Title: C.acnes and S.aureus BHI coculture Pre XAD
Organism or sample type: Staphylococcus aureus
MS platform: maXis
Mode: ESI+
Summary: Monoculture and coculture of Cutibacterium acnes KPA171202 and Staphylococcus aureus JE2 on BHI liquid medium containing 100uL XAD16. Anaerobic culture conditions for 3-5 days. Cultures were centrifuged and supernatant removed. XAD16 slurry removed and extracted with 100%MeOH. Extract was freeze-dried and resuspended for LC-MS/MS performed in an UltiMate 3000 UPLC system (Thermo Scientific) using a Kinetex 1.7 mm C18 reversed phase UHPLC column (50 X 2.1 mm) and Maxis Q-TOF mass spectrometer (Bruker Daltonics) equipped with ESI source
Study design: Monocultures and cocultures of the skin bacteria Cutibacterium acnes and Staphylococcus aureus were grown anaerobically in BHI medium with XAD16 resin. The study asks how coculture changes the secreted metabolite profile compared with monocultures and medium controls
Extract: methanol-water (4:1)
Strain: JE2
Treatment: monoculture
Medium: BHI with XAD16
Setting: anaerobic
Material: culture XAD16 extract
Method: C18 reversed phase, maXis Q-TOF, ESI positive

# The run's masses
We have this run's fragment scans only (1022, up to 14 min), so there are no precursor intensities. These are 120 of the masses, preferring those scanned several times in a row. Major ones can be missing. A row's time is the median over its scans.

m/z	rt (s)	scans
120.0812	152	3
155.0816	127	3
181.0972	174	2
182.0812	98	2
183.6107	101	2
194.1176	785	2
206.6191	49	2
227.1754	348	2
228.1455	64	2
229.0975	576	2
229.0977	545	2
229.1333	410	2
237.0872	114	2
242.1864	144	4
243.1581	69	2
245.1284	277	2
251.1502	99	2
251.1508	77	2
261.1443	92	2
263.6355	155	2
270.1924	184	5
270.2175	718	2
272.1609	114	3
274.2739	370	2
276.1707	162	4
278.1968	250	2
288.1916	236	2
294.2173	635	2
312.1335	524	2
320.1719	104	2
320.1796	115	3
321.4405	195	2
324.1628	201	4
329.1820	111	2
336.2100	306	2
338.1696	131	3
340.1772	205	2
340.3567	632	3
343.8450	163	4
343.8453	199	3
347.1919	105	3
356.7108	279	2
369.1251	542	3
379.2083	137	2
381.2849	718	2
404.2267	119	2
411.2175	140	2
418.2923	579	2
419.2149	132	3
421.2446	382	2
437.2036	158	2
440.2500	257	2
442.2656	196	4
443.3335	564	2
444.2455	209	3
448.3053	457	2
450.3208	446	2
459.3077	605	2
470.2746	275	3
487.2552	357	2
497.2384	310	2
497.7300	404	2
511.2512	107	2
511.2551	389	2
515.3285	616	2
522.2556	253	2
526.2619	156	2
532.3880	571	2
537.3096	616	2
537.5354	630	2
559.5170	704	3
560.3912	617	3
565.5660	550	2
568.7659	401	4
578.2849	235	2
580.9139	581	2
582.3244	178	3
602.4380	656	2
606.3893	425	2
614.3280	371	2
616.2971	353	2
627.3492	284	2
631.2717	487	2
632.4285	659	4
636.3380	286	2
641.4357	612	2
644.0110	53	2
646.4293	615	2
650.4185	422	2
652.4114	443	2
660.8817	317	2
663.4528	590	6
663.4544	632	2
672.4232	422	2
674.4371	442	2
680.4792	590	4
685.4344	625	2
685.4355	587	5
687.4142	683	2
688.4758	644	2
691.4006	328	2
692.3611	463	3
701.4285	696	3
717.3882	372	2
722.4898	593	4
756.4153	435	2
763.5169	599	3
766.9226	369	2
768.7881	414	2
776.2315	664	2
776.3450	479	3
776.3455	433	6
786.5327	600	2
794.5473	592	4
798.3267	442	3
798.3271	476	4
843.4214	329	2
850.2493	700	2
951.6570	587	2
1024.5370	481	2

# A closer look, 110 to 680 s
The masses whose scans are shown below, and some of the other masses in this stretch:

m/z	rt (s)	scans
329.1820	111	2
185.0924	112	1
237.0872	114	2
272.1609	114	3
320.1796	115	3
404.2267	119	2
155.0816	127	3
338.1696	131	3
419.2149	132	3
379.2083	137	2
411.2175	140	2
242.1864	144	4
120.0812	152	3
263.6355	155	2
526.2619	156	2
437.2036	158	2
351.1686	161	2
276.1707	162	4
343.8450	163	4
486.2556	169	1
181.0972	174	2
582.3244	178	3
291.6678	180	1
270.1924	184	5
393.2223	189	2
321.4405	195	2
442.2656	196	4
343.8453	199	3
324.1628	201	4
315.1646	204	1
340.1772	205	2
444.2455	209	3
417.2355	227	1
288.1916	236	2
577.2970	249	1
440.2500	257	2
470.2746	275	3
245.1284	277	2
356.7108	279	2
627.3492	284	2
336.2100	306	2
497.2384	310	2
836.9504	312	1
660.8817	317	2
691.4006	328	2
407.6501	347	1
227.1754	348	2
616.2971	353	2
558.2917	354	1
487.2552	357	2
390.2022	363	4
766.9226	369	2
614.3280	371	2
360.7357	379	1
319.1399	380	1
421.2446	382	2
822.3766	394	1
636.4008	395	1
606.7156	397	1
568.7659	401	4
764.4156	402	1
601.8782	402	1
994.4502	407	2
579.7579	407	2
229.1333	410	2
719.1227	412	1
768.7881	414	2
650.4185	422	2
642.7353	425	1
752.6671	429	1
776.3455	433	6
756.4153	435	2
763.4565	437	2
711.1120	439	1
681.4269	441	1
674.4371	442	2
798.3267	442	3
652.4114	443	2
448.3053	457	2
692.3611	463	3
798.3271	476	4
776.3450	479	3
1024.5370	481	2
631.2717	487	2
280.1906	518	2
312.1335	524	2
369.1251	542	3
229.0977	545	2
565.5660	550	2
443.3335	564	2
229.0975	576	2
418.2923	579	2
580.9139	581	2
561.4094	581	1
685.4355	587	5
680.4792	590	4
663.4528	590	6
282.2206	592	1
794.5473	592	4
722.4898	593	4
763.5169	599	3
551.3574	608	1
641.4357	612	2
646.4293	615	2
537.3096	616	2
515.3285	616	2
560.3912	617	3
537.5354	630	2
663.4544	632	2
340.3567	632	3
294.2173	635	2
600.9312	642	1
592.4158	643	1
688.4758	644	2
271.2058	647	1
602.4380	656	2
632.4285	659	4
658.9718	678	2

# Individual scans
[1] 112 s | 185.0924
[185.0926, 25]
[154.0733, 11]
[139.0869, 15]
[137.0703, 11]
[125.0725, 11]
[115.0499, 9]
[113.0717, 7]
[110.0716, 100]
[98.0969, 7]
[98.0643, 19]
Ion formula C8H13N2O3+; adduct and structure open. A better scan would help confirm this.

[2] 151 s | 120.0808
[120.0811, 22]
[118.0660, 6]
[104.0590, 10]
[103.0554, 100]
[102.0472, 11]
Ion formula C8H10N+; adduct and structure open. A better scan would help confirm this. (p = 0.98).
Annotated peaks: 120.0811 = precursor | 103.0554 = C8H7+ loss of NH3 | 102.0472 = C8H6+•

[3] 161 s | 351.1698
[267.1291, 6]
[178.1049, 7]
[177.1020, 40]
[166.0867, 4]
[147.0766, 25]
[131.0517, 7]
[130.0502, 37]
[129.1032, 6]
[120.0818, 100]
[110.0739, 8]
Ion formula probably C21H23N2O3+. A better scan would help confirm this. (p = 0.84).
Annotated peaks: 177.1020 = C10H13N2O+ | 166.0867 = C9H12NO2+ | 147.0766 = C5H11N2O3+ | 130.0502 = C5H8NO3+ | 129.1032 = C6H13N2O+ | 120.0818 = C8H10N+

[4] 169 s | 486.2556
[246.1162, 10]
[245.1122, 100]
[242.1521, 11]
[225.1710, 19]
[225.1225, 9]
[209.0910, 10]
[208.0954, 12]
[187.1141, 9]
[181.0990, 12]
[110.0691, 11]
C21H36N5O8+; most likely C21H35N5O8 as [M+H]+. No structure assigned. A better scan would help confirm this. (p = 0.92).
Annotated peaks: 245.1122 = C8H15N5O4+• | 225.1710 = C11H21N4O+
Possible structures for C21H35N5O8 [M+H]+ (probability): CC(C)CC(N)C(=O)NC(CCC(N)=O)C(=O)N1CCCC1C(=O)NC(CCC(=O)O)C(=O)O (in silico): 0.09 | CCC(C)C(N)C(=O)NC(CCC(N)=O)C(=O)N1CCCC1C(=O)NC(CCC(=O)O)C(=O)O (in silico): 0.06 | other: 0.85

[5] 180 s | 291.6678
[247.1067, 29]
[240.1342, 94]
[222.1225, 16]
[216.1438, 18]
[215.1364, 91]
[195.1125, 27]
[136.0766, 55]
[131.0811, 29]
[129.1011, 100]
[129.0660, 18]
No formula scored well. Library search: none.

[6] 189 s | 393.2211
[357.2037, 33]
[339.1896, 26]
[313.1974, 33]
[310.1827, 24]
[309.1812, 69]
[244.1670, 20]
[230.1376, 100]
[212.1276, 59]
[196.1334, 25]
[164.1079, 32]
Mass differences fit 3 H2O to 339.1896. Fragments with one fitting formula: 164.1079 C10H14NO+. No formula scored well. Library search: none.

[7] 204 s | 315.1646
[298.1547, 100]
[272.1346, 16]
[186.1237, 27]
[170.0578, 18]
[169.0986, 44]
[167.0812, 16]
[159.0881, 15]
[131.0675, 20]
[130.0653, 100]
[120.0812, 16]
Fragments with one fitting formula: 130.0653 C9H8N+, 120.0812 C8H10N+. No formula scored well. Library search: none.

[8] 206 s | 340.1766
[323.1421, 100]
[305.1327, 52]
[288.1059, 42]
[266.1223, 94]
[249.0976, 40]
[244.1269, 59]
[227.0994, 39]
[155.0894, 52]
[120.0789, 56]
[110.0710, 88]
Fragments with one fitting formula: 110.0710 C5H8N3+. No formula scored well. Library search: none.

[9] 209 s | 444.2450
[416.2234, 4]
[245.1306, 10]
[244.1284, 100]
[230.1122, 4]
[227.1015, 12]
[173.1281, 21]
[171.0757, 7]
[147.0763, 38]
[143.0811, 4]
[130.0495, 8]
C19H34N5O7+; most likely C19H33N5O7 as [M+H]+. No structure assigned.

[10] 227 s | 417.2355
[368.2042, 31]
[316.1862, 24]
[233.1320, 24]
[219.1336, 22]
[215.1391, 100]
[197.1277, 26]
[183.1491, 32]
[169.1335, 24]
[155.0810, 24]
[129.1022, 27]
No formula scored well. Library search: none.

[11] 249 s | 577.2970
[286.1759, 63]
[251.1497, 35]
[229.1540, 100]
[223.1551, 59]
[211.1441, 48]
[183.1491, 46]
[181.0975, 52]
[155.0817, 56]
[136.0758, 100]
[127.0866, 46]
C27H41N6O8+; most likely C27H40N6O8 as [M+H]+. No structure assigned. (p = 0.90). Likely class: Polypeptides. A better scan would help confirm this.
Annotated peaks: 286.1759 = C13H24N3O4+ | 211.1441 = C11H19N2O2+ | 183.1491 = C10H19N2O+ | 181.0975 = C9H13N2O2+ | 155.0817 = C7H11N2O2+ | 136.0758 = C8H10NO+ | 127.0866 = C6H11N2O+

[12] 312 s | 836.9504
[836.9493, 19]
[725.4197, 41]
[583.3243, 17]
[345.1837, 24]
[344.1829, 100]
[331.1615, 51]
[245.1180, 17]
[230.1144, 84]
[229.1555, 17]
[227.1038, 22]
No formula scored well. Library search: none.

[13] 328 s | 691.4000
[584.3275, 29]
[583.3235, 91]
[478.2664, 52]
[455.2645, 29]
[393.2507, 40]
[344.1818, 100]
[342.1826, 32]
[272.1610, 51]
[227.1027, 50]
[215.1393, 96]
No formula scored well. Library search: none.

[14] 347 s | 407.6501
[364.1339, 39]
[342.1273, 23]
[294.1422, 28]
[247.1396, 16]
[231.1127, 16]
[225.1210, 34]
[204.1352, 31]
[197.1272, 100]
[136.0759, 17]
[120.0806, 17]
Fragments with one fitting formula: 136.0759 C8H10NO+, 120.0806 C8H10N+. No formula scored well. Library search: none.

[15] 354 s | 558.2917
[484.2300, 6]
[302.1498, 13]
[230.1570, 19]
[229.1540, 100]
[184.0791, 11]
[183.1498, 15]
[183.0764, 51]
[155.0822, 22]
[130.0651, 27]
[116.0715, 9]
C28H40N5O7+; most likely C28H39N5O7 as [M+H]+. No structure assigned. (p = 0.73).
Annotated peaks: 302.1498 = C16H20N3O3+ | 183.1498 = C10H19N2O+ | 183.0764 = C8H11N2O3+ | 155.0822 = C7H11N2O2+ | 130.0651 = C9H8N+ | 116.0715 = C5H10NO2+

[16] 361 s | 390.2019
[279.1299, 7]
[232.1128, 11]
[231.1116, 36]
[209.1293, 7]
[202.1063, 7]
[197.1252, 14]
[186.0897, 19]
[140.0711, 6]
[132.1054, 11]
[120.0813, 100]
Ion formula probably C20H28N3O5+. (p = 0.59).
Annotated peaks: 209.1293 = C11H17N2O2+ | 140.0711 = C7H10NO2+ | 120.0813 = C8H10N+

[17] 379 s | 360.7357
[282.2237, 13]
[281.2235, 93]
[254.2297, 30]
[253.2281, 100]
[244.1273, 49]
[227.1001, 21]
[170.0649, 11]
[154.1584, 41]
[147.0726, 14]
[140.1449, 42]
No formula scored well. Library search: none.

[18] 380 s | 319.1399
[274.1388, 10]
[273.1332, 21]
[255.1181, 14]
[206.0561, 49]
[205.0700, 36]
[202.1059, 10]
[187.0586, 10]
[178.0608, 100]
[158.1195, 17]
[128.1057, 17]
C15H19N4O4+; most likely C15H18N4O4 as [M+H]+. No structure assigned. A better scan would help confirm this. (p = 0.92).
Annotated peaks: 206.0561 = C9H8N3O3+ | 178.0608 = C8H8N3O2+

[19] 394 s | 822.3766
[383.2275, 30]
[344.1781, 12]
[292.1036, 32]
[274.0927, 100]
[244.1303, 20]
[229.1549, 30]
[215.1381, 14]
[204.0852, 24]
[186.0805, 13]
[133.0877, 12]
No formula scored well. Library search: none.

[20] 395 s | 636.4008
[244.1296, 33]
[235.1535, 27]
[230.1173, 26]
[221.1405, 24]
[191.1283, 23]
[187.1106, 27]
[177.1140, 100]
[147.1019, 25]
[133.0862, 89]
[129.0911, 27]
Fragments with one fitting formula: 147.1019 C7H15O3+, 133.0862 C6H13O3+, 129.0911 C7H13O2+. No formula scored well. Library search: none.

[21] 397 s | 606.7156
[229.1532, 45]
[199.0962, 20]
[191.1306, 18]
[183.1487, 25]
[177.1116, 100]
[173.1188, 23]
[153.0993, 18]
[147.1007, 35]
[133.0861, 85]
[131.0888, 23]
Fragments with one fitting formula: 133.0861 C6H13O3+. No formula scored well. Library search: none.

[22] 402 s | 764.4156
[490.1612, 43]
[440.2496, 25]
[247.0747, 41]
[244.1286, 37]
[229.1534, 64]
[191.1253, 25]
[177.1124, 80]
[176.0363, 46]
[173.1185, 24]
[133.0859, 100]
Fragments with one fitting formula: 133.0859 C6H13O3+. No formula scored well. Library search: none.

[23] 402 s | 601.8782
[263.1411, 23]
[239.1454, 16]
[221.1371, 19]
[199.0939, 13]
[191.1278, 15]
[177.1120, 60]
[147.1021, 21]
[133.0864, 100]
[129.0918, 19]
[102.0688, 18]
Fragments with one fitting formula: 147.1021 C7H15O3+, 133.0864 C6H13O3+, 129.0918 C7H13O2+. No formula scored well. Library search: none.

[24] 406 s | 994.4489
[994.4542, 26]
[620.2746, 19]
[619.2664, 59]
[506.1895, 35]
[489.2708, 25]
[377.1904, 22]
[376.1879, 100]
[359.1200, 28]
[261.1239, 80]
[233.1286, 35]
Ion formula probably C47H64N9O15+. (p = 0.61).
Annotated peaks: 994.4542 = precursor | 261.1239 = C14H17N2O3+ | 233.1286 = C13H17N2O2+

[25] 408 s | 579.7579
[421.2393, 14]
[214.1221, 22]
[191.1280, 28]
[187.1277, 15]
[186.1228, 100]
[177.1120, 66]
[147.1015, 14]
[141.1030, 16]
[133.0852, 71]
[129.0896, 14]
Fragments with one fitting formula: 141.1030 C7H13N2O+. No formula scored well. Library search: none.

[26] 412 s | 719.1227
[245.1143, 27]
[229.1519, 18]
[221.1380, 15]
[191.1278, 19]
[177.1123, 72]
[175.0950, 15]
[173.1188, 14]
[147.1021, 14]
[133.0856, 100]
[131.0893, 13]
Fragments with one fitting formula: 147.1021 C7H15O3+. No formula scored well. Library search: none.

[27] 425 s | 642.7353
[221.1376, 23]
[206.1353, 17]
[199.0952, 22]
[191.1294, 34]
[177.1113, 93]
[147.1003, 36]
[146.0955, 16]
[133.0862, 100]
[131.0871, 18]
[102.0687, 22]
Fragments with one fitting formula: 133.0862 C6H13O3+. No formula scored well. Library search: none.

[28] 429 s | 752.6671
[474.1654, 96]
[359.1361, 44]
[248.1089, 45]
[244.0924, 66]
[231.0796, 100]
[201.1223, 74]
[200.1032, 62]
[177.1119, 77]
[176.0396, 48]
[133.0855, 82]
No formula scored well. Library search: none.

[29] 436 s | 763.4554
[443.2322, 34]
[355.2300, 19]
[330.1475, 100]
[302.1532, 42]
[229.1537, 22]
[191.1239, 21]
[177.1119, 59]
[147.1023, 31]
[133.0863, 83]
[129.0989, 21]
Fragments with one fitting formula: 147.1023 C7H15O3+, 133.0863 C6H13O3+. No formula scored well. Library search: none.

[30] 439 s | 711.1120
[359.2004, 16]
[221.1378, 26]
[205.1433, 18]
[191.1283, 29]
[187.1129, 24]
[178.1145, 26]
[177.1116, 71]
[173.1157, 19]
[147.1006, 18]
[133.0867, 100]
Fragments with one fitting formula: 133.0867 C6H13O3+. No formula scored well. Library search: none.

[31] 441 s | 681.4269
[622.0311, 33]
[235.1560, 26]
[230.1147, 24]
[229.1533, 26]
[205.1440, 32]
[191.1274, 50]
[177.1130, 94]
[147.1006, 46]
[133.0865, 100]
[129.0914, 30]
Fragments with one fitting formula: 133.0865 C6H13O3+, 129.0914 C7H13O2+. No formula scored well. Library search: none.

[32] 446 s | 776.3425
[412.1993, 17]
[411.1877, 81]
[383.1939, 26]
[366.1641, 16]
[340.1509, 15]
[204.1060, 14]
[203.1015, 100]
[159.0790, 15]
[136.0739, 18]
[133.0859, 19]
C35H50N7O13+; most likely C35H49N7O13 as [M+H]+. No structure assigned. (p = 0.84).
Annotated peaks: 412.1993 = C21H26N5O4+ | 383.1939 = C17H27N4O6+ | 159.0790 = C9H9N3+• | 133.0859 = C6H13O3+

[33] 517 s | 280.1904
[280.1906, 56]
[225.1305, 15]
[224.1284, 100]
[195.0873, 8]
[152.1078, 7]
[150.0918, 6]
Ion formula probably C16H26NO3+. A better scan would help confirm this. (p = 0.77).
Annotated peaks: 280.1906 = precursor | 224.1284 = C12H18NO3+ loss of C4H8 | 152.1078 = C9H14NO+ | 150.0918 = C9H12NO+

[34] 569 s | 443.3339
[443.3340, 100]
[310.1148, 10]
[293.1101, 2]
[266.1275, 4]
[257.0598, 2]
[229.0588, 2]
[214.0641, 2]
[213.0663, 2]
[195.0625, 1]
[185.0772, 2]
No formula scored well. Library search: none.

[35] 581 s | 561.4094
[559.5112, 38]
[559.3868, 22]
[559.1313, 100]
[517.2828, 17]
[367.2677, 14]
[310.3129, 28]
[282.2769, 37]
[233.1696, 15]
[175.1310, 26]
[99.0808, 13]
Fragments with one fitting formula: 99.0808 C6H11O+. No formula scored well. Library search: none.

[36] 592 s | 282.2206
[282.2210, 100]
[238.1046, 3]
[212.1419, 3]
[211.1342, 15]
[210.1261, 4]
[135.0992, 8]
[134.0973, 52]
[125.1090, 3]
C20H28N+; most likely C20H27N as [M+H]+. No structure assigned. A better scan would help confirm this. (p = 0.81).
Annotated peaks: 282.2210 = precursor | 134.0973 = C9H12N+
Possible structures for C20H27N [M+H]+ (probability): N-phenyl-4-(2,4,4-trimethylpentan-2-yl)aniline, CC(C)(C)CC(C)(C)c1ccc(Nc2ccccc2)cc1: 0.17 | DBDPA, CC(C)(C)c1ccc(Nc2ccc(C(C)(C)C)cc2)cc1: 0.13 | N-butan-2-yl-2,4,6-trimethyl-N-(4-methylphenyl)aniline, CCC(C)N(c1ccc(C)cc1)c1c(C)cc(C)cc1C: 0.04 | other: 0.66

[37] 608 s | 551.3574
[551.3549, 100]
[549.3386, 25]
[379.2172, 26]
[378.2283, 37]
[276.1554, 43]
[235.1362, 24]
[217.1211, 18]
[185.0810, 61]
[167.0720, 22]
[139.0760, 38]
Fragments with one fitting formula: 139.0760 C8H11O2+. No formula scored well. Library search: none.

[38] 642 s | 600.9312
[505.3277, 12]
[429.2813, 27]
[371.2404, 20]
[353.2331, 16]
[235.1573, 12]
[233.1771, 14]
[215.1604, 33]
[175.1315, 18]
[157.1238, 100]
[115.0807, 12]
No formula scored well. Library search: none.

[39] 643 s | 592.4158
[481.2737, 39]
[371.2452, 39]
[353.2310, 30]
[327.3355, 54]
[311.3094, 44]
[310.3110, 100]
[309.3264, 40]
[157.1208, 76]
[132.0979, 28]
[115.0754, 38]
Fragments with one fitting formula: 115.0754 C6H11O2+. No formula scored well. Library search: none.

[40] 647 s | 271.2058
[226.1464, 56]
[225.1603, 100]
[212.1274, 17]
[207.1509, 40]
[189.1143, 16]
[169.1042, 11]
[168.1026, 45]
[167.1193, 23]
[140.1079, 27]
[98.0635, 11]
No formula scored well. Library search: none.

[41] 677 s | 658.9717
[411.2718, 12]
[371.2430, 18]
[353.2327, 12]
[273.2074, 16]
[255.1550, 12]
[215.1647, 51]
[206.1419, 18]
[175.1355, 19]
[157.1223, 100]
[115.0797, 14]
Fragments with one fitting formula: 157.1223 C9H17O2+. No formula scored well. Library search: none.

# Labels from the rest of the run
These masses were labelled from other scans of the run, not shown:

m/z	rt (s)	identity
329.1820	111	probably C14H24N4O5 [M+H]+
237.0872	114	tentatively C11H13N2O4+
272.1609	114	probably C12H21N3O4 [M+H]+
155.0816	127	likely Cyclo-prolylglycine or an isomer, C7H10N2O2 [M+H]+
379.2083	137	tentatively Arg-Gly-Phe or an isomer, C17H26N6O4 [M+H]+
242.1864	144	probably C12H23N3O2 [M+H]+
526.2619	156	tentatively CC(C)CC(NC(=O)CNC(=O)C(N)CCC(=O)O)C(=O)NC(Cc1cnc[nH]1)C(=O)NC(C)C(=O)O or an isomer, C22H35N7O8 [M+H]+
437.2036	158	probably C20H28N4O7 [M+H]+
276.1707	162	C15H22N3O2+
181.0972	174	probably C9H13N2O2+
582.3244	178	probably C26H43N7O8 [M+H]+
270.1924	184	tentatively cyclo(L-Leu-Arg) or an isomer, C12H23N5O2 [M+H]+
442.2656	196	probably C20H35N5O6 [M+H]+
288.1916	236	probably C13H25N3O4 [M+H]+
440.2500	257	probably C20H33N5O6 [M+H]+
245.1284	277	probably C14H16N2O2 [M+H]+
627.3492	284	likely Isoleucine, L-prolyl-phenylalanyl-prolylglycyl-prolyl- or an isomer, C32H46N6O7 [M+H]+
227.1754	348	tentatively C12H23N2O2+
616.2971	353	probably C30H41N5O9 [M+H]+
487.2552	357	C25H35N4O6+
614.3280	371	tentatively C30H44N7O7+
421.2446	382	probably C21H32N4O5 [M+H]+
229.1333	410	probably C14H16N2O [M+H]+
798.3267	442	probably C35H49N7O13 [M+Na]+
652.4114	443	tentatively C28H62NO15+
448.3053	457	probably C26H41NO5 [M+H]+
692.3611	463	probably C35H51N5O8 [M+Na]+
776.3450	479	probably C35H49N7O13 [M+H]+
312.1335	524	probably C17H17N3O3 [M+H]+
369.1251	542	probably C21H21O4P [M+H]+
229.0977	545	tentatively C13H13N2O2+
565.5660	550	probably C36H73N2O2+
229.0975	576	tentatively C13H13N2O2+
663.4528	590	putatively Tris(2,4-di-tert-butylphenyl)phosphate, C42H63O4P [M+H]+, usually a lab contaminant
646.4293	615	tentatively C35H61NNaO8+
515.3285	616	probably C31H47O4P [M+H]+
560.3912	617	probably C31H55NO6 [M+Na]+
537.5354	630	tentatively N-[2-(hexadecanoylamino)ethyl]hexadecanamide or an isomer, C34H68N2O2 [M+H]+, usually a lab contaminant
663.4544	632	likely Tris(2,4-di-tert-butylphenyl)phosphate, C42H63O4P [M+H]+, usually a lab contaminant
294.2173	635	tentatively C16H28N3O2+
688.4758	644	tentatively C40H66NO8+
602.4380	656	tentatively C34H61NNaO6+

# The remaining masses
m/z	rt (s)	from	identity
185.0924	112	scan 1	probably C8H13N2O3+
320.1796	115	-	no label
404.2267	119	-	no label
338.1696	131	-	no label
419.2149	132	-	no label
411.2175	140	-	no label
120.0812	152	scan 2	probably C8H10N+
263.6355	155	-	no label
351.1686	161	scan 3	tentatively C21H23N2O3+
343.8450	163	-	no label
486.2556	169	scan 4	probably C21H35N5O8 [M+H]+
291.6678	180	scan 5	no label
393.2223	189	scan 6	no label
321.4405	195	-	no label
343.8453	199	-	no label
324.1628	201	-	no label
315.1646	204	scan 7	no label
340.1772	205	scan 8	no label
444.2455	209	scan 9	probably C19H33N5O7 [M+H]+
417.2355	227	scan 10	no label
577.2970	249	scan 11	probably C27H40N6O8 [M+H]+
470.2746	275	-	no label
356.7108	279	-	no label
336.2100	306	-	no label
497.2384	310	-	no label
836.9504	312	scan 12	no label
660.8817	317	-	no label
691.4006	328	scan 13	no label
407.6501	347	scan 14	no label
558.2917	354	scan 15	probably C28H39N5O7 [M+H]+
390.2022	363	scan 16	tentatively C20H28N3O5+
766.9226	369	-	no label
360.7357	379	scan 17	no label
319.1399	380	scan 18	probably C15H18N4O4 [M+H]+
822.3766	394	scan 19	no label
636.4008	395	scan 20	no label
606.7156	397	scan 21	no label
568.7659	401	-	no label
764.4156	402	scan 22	no label
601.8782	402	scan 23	no label
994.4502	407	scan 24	tentatively C47H64N9O15+
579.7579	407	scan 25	no label
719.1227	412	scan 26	no label
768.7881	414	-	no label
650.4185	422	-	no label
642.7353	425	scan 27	no label
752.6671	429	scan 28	no label
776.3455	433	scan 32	probably C35H49N7O13 [M+H]+
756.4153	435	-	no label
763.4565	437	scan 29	no label
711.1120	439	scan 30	no label
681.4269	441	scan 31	no label
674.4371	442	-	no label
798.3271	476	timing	probably [M+Na]+ of the molecule that gives 776.3450 (C35H49N7O13)
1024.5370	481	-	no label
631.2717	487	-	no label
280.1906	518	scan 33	tentatively C16H26NO3+
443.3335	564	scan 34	no label
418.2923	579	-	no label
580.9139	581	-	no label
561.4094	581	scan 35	no label
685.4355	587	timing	probably [M+Na]+ of the molecule that gives 663.4528 (putatively Tris(2,4-di-tert-butylphenyl)phosphate), usually a lab contaminant
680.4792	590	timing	probably [M+NH4]+ of the molecule that gives 663.4528 (putatively Tris(2,4-di-tert-butylphenyl)phosphate), usually a lab contaminant
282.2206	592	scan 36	probably C20H27N [M+H]+
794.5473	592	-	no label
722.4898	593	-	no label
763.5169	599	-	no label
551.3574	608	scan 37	no label
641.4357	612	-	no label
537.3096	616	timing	probably [M+Na]+ of the molecule that gives 515.3285 (C31H47O4P)
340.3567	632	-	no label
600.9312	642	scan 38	no label
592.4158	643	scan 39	no label
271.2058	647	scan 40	no label
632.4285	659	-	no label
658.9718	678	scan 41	no label

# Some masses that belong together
- At 479 s, 2 masses probably come from one molecule, C35H49N7O13: 776.3450 [M+H]+ and 798.3271 [M+Na]+.
- At 590 s, 3 masses probably come from one molecule, putatively Tris(2,4-di-tert-butylphenyl)phosphate (C42H63O4P), usually a lab contaminant: 663.4528 [M+H]+, 685.4355 [M+Na]+ and 680.4792 [M+NH4]+.
- At 616 s, 2 masses probably come from one molecule, C31H47O4P: 515.3285 [M+H]+ and 537.3096 [M+Na]+.